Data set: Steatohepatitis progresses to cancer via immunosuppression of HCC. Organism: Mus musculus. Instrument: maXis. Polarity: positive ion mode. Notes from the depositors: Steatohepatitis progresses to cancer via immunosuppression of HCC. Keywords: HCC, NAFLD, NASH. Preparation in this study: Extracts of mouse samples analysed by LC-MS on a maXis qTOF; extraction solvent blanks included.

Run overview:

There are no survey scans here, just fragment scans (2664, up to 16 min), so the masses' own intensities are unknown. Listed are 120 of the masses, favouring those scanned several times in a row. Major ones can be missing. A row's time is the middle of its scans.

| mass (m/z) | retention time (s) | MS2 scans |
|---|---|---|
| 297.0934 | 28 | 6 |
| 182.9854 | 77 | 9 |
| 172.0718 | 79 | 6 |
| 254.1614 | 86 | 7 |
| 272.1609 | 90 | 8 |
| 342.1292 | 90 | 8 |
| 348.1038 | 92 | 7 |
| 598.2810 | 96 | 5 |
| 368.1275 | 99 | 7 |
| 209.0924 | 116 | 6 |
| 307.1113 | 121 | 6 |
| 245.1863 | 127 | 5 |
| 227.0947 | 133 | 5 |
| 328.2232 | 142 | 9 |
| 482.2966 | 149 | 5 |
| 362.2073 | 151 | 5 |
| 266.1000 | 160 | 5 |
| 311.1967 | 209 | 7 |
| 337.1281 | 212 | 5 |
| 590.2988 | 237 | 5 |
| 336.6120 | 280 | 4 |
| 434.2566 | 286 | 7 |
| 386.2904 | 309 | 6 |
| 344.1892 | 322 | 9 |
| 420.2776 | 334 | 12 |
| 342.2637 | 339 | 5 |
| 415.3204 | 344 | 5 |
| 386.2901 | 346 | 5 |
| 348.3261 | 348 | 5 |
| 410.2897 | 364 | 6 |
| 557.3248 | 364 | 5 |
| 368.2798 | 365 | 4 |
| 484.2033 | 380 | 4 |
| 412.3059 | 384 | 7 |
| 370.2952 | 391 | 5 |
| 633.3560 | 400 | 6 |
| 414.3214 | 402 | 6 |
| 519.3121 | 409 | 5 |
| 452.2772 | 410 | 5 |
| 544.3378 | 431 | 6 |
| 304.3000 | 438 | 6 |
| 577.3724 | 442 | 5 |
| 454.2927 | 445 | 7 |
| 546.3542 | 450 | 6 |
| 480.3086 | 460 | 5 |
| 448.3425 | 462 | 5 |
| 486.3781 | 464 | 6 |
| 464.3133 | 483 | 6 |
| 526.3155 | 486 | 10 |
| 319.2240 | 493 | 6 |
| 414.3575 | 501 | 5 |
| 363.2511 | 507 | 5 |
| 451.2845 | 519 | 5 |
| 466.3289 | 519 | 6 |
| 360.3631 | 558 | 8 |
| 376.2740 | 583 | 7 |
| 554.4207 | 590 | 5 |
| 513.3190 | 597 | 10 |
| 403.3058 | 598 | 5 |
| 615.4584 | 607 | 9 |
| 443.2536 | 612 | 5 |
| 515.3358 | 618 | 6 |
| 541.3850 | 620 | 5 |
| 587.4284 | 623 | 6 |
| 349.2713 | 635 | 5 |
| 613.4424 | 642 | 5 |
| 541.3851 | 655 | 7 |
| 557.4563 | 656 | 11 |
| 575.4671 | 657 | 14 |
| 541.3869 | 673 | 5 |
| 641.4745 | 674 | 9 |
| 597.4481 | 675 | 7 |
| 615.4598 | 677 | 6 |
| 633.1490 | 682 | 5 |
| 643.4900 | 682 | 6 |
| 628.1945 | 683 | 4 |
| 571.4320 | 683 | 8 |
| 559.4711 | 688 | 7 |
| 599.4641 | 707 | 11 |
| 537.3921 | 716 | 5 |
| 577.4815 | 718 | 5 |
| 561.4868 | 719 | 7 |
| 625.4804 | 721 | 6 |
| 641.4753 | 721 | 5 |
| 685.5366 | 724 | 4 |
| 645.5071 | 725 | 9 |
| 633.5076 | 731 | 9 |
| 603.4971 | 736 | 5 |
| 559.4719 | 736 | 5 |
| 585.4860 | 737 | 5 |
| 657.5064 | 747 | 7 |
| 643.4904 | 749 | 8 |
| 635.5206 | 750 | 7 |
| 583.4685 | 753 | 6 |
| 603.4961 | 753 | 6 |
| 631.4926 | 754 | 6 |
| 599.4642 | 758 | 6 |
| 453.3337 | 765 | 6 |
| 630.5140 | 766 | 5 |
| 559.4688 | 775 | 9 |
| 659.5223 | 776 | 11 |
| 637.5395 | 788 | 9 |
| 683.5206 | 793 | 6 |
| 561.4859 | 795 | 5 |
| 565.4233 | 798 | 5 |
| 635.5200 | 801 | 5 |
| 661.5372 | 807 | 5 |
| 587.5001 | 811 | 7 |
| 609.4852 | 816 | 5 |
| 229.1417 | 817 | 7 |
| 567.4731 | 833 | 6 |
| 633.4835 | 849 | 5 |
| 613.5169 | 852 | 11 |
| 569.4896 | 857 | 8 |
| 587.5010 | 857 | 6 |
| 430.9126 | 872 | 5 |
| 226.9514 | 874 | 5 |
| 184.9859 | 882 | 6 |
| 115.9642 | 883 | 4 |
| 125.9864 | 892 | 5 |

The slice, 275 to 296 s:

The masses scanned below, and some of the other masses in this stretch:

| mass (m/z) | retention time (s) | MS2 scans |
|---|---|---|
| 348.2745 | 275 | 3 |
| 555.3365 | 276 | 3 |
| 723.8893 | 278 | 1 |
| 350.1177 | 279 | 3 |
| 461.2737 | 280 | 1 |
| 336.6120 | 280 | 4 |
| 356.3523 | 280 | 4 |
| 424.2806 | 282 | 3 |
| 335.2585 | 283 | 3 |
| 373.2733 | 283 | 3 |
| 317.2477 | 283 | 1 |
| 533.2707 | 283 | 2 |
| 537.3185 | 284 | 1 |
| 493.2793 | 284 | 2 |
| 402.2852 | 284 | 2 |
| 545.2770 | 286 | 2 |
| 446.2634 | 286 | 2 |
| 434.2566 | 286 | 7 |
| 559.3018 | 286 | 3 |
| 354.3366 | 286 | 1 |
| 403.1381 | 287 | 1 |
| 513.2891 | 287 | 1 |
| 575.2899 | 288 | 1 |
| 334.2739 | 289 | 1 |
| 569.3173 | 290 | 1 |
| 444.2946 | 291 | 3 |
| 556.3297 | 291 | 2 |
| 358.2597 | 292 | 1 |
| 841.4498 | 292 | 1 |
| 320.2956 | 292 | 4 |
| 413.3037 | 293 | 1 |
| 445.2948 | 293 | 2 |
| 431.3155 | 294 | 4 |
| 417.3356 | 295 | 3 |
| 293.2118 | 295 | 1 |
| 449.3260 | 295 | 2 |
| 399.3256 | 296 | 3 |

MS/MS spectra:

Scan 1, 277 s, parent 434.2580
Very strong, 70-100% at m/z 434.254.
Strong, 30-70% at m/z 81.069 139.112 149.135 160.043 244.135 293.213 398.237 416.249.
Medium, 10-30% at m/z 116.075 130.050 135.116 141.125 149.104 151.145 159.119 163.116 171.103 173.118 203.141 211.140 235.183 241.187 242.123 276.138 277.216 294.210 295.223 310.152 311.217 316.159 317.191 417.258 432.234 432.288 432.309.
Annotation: Mass differences fit H2O to 416.249, 2 H2O to 398.237.

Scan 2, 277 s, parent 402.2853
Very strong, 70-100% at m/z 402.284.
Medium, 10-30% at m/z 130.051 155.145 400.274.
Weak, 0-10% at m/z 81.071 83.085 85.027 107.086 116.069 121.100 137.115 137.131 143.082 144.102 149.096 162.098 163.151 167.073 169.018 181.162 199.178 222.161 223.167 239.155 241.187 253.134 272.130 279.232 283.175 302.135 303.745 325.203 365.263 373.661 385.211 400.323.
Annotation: Composition C21H40NO6+; not identified further. This scan alone may not settle the call.

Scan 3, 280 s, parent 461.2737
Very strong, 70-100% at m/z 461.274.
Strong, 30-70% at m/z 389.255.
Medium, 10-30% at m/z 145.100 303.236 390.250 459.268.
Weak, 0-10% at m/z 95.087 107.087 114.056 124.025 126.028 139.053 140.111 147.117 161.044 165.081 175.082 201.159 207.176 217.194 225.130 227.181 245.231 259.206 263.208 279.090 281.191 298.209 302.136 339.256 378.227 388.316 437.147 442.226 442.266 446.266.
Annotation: Tentative composition C21H42NaO9+. This ion alone may not settle the call.

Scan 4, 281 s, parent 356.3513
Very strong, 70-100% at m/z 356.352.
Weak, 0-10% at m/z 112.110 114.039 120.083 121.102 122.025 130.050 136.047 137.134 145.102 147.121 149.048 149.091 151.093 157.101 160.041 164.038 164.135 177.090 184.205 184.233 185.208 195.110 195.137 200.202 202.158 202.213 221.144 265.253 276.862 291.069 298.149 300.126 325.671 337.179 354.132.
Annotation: Tentative composition C22H46NO2+. This scan alone may not settle the call.

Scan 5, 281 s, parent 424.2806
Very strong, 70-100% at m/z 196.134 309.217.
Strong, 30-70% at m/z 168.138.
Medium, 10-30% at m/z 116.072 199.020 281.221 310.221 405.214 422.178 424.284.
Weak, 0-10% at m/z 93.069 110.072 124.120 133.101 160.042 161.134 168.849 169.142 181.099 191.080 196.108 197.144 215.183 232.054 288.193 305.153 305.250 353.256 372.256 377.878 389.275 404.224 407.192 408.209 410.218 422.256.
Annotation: C22H38N3O5+; most likely C22H37N3O5 as [M+H]+. No structure assigned. Confidence 0.90.
Assigned peaks:
  93.069 = C7H9+
  110.072 = C5H8N3+
  116.072 = C5H10NO2+
  133.101 = C10H13+
  168.138 = C10H18NO+
  191.080 = C10H11N2O2+
  196.108 = C9H14N3O2+
  196.134 = C11H18NO2+
  281.221 = C16H29N2O2+
  305.250 = C20H33O2+
  309.217 = C17H29N2O3+
  424.284 = precursor

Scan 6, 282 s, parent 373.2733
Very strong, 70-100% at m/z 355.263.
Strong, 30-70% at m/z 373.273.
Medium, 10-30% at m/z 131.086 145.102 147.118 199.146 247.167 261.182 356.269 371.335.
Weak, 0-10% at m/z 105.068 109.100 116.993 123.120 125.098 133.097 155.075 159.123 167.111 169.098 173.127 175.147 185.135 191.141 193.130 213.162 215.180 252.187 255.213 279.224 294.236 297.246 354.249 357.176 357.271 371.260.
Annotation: Tentative composition C24H37O3+. Confidence 0.84. Class: Steroids and steroid derivatives.
Assigned peaks:
  109.100 = C8H13+
  131.086 = C10H11+
  145.102 = C11H13+
  147.118 = C11H15+
  175.147 = C13H19+
  191.141 = C13H19O+
  199.146 = C15H19+
  213.162 = C16H21+
  215.180 = C16H23+
  247.167 = C16H23O2+
  255.213 = C19H27+
  261.182 = C17H25O2+
  355.263 = C24H35O2+ loss of H2O
  373.273 = precursor

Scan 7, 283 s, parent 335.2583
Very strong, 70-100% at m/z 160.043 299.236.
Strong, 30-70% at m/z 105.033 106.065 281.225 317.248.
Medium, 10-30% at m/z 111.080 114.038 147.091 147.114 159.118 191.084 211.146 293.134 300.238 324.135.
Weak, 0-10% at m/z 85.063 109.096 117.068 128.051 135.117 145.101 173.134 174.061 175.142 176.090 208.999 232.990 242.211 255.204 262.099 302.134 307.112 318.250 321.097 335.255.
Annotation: C21H35O3+; most likely C21H34O3 as [M+H]+. No structure assigned. Some main peaks are unassigned, so the spectrum may be mixed.

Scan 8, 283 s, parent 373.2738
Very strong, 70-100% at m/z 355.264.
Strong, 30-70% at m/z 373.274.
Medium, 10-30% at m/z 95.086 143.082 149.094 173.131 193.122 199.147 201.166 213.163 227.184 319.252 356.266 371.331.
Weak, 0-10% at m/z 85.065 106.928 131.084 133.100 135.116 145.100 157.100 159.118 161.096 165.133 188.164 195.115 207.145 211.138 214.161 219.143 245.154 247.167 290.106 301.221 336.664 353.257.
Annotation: Composition C24H37O3+; not identified further. Confidence 0.96.
Assigned peaks:
  85.065 = C5H9O+
  95.086 = C7H11+
  131.084 = C10H11+
  133.100 = C10H13+
  135.116 = C10H15+
  145.100 = C11H13+
  157.100 = C12H13+
  159.118 = C12H15+
  161.096 = C11H13O+
  173.131 = C13H17+
  193.122 = C12H17O2+
  195.115 = C15H15+
  199.147 = C15H19+
  213.163 = C16H21+
  245.154 = C16H21O2+
  247.167 = C16H23O2+
  355.264 = C24H35O2+ loss of H2O
  373.274 = precursor

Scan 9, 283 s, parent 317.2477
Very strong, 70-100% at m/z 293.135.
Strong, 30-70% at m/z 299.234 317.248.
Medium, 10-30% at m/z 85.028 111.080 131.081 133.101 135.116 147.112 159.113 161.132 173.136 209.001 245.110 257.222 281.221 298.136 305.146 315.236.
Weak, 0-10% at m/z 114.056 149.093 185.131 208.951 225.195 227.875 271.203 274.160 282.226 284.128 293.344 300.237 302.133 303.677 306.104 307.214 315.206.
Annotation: Appears at about the same time as scan 7, and together they fit one molecule, C21H34O3, as [M+H]+ there and [M+H-H2O]+ here. The ion is then C21H33O2+.

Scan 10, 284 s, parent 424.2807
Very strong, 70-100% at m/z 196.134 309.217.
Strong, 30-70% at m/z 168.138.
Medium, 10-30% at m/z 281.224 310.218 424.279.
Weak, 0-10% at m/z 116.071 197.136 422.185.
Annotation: C22H38N3O5+; most likely C22H37N3O5 as [M+H]+. No structure assigned. Confidence 0.95.
Assigned peaks:
  116.071 = C5H10NO2+
  168.138 = C10H18NO+
  196.134 = C11H18NO2+
  309.217 = C17H29N2O3+
  424.279 = precursor

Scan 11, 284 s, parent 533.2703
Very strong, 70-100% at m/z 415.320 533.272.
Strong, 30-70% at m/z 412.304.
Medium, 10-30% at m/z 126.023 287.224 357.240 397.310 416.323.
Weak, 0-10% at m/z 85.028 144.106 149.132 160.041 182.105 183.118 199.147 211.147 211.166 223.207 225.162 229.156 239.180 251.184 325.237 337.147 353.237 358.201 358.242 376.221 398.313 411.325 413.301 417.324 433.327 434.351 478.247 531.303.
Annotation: Tentative composition C27H42NaO9+. This scan alone may not settle the call. Some main peaks are unassigned, so the spectrum may be mixed.

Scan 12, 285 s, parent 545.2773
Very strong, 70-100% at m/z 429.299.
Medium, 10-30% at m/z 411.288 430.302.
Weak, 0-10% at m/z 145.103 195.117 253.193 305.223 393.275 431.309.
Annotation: Composition C27H45O9S+; not identified further. Confidence 0.90. Class: Steroids and steroid derivatives.
Assigned peaks:
  145.103 = C8H17S+
  411.288 = C24H43O3S+
  429.299 = C24H45O4S+

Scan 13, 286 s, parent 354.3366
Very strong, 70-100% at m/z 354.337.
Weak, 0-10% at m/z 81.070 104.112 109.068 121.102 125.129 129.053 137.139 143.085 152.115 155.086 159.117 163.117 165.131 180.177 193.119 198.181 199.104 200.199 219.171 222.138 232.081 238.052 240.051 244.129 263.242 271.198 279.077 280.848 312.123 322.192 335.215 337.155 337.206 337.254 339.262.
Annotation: Tentative composition C22H44NO2+. This scan alone may not settle the call.

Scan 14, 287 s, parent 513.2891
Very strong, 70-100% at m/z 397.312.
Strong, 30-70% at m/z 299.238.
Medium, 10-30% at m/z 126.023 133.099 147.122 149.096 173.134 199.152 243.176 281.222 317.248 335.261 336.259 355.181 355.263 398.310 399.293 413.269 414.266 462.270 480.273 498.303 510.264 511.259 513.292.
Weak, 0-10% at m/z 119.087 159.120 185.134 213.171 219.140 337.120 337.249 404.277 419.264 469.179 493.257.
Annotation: Tentative composition C27H45O7S+. Confidence 0.58.
Assigned peaks:
  119.087 = C6H15S+
  133.099 = C10H13+
  149.096 = C10H13O+
  159.120 = C9H19S+
  173.134 = C13H17+
  199.152 = C12H23S+
  337.249 = C24H33O+
  355.181 = C15H31O7S+
  397.312 = C24H45O2S+
  419.264 = C25H39O3S+ loss of C2H6O4
  513.292 = precursor
Structure candidates for C27H44O7S [M+H]+, most likely first:
  CC(C)C(O)C(=O)CC(C)C1CCC2C3CC(O)C4CC(OS(=O)(=O)O)CCC4(C)C3=CCC12C: 0.07
  CC(CC(=O)CC(C)(C)O)C1CCC2C3CC(O)C4CC(OS(=O)(=O)O)CCC4(C)C3=CCC12C: 0.04
  something else: 0.89

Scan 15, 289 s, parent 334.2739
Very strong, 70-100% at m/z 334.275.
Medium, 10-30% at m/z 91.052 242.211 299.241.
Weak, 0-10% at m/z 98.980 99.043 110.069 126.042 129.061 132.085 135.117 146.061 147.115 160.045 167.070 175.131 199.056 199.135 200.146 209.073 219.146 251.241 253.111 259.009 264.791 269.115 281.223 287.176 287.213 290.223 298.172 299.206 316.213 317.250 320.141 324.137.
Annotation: Tentative composition C21H36NO2+.

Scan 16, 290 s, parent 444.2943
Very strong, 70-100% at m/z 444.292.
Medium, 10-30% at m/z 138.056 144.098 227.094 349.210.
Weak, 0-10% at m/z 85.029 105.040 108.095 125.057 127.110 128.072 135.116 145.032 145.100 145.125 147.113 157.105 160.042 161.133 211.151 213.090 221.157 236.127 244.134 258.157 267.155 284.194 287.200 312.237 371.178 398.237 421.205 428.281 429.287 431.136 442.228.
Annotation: Small ions: 161.133 C12H17+, 85.029 C4H5O2+.

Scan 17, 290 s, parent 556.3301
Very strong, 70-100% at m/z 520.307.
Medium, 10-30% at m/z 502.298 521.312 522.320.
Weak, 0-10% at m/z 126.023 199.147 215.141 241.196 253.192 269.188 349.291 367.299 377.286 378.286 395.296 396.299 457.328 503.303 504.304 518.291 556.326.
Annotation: Composition C29H50NO7S+; not identified further. Confidence 0.99. Class: Steroids and steroid derivatives.
Assigned peaks:
  126.023 = C2H8NO3S+
  269.188 = C19H25O+
  457.328 = C29H45O4+
  502.298 = C29H44NO4S+ loss of 3 H2O
  520.307 = C29H46NO5S+ loss of 2 H2O
  556.326 = precursor

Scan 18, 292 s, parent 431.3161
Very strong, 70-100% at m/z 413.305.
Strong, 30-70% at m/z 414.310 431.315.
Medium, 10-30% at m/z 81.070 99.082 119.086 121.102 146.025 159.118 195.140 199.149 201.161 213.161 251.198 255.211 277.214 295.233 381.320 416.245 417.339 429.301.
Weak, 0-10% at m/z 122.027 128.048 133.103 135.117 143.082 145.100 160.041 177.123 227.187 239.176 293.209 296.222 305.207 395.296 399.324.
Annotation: Composition C27H43O4+; not identified further. Confidence 0.95.
Assigned peaks:
  81.070 = C6H9+
  119.086 = C9H11+
  121.102 = C9H13+
  135.117 = C10H15+
  145.100 = C11H13+
  159.118 = C12H15+
  195.140 = C12H19O2+
  199.149 = C15H19+
  251.198 = C16H27O2+
  255.211 = C19H27+
  277.214 = C18H29O2+
  293.209 = C18H29O3+
  305.207 = C19H29O3+
  395.296 = C27H39O2+ loss of 2 H2O
  413.305 = C27H41O3+ loss of H2O
  431.315 = precursor

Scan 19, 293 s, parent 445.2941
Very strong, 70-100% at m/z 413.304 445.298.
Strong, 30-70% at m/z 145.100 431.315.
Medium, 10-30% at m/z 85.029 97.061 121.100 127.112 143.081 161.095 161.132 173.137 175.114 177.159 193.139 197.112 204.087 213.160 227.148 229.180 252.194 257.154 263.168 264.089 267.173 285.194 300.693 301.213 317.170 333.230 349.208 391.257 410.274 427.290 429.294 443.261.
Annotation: Tentative composition C27H41O5+.

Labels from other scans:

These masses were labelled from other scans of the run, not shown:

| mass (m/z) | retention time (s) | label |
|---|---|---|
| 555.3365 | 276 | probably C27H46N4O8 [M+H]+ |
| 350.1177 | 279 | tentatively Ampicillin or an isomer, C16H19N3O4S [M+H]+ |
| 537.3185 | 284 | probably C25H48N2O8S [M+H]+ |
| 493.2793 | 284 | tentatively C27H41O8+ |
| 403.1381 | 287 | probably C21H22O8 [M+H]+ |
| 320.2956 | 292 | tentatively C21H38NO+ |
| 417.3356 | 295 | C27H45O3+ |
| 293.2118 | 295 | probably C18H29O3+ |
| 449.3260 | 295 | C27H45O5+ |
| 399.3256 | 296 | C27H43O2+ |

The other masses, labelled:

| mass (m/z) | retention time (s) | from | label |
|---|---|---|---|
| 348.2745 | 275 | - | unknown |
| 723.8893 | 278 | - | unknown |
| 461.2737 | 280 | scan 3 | tentatively C21H42NaO9+ |
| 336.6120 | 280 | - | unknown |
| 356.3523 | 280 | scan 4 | tentatively C22H46NO2+ |
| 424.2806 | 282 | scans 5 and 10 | probably C22H37N3O5 [M+H]+ |
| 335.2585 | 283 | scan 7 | probably C21H34O3 [M+H]+ (the spectrum may be mixed) |
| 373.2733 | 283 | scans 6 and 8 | tentatively C24H37O3+ |
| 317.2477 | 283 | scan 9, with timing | probably [M+H-H2O]+ of the molecule that gives 335.2585 (C21H34O3) |
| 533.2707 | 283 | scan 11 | tentatively C27H42NaO9+ (the spectrum may be mixed) |
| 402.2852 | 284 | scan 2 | probably C21H40NO6+ |
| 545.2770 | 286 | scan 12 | C27H45O9S+ |
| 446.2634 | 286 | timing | probably [M+Na]+ of the molecule that gives 424.2806 (C22H37N3O5) |
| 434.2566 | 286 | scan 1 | unknown |
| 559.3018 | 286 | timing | probably [M+Na]+ of the molecule that gives 537.3185 (C25H48N2O8S) |
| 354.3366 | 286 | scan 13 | tentatively C22H44NO2+ |
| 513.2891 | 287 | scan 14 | tentatively C27H45O7S+ |
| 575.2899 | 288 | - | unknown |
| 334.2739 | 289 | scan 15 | tentatively C21H36NO2+ |
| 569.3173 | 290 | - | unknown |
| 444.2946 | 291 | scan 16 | unknown |
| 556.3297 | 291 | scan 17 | C29H50NO7S+ |
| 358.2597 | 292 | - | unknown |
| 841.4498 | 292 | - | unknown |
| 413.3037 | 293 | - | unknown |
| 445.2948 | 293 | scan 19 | tentatively C27H41O5+ |
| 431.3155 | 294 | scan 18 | C27H43O4+ |

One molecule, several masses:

- At 282 s, 2 masses probably come from one molecule, C22H37N3O5: 424.2806 [M+H]+ and 446.2634 [M+Na]+.
- At 283 s, 2 masses probably come from one molecule, C21H34O3: 335.2585 [M+H]+ and 317.2477 [M+H-H2O]+.
- At 284 s, 2 masses probably come from one molecule, C25H48N2O8S: 537.3185 [M+H]+ and 559.3018 [M+Na]+.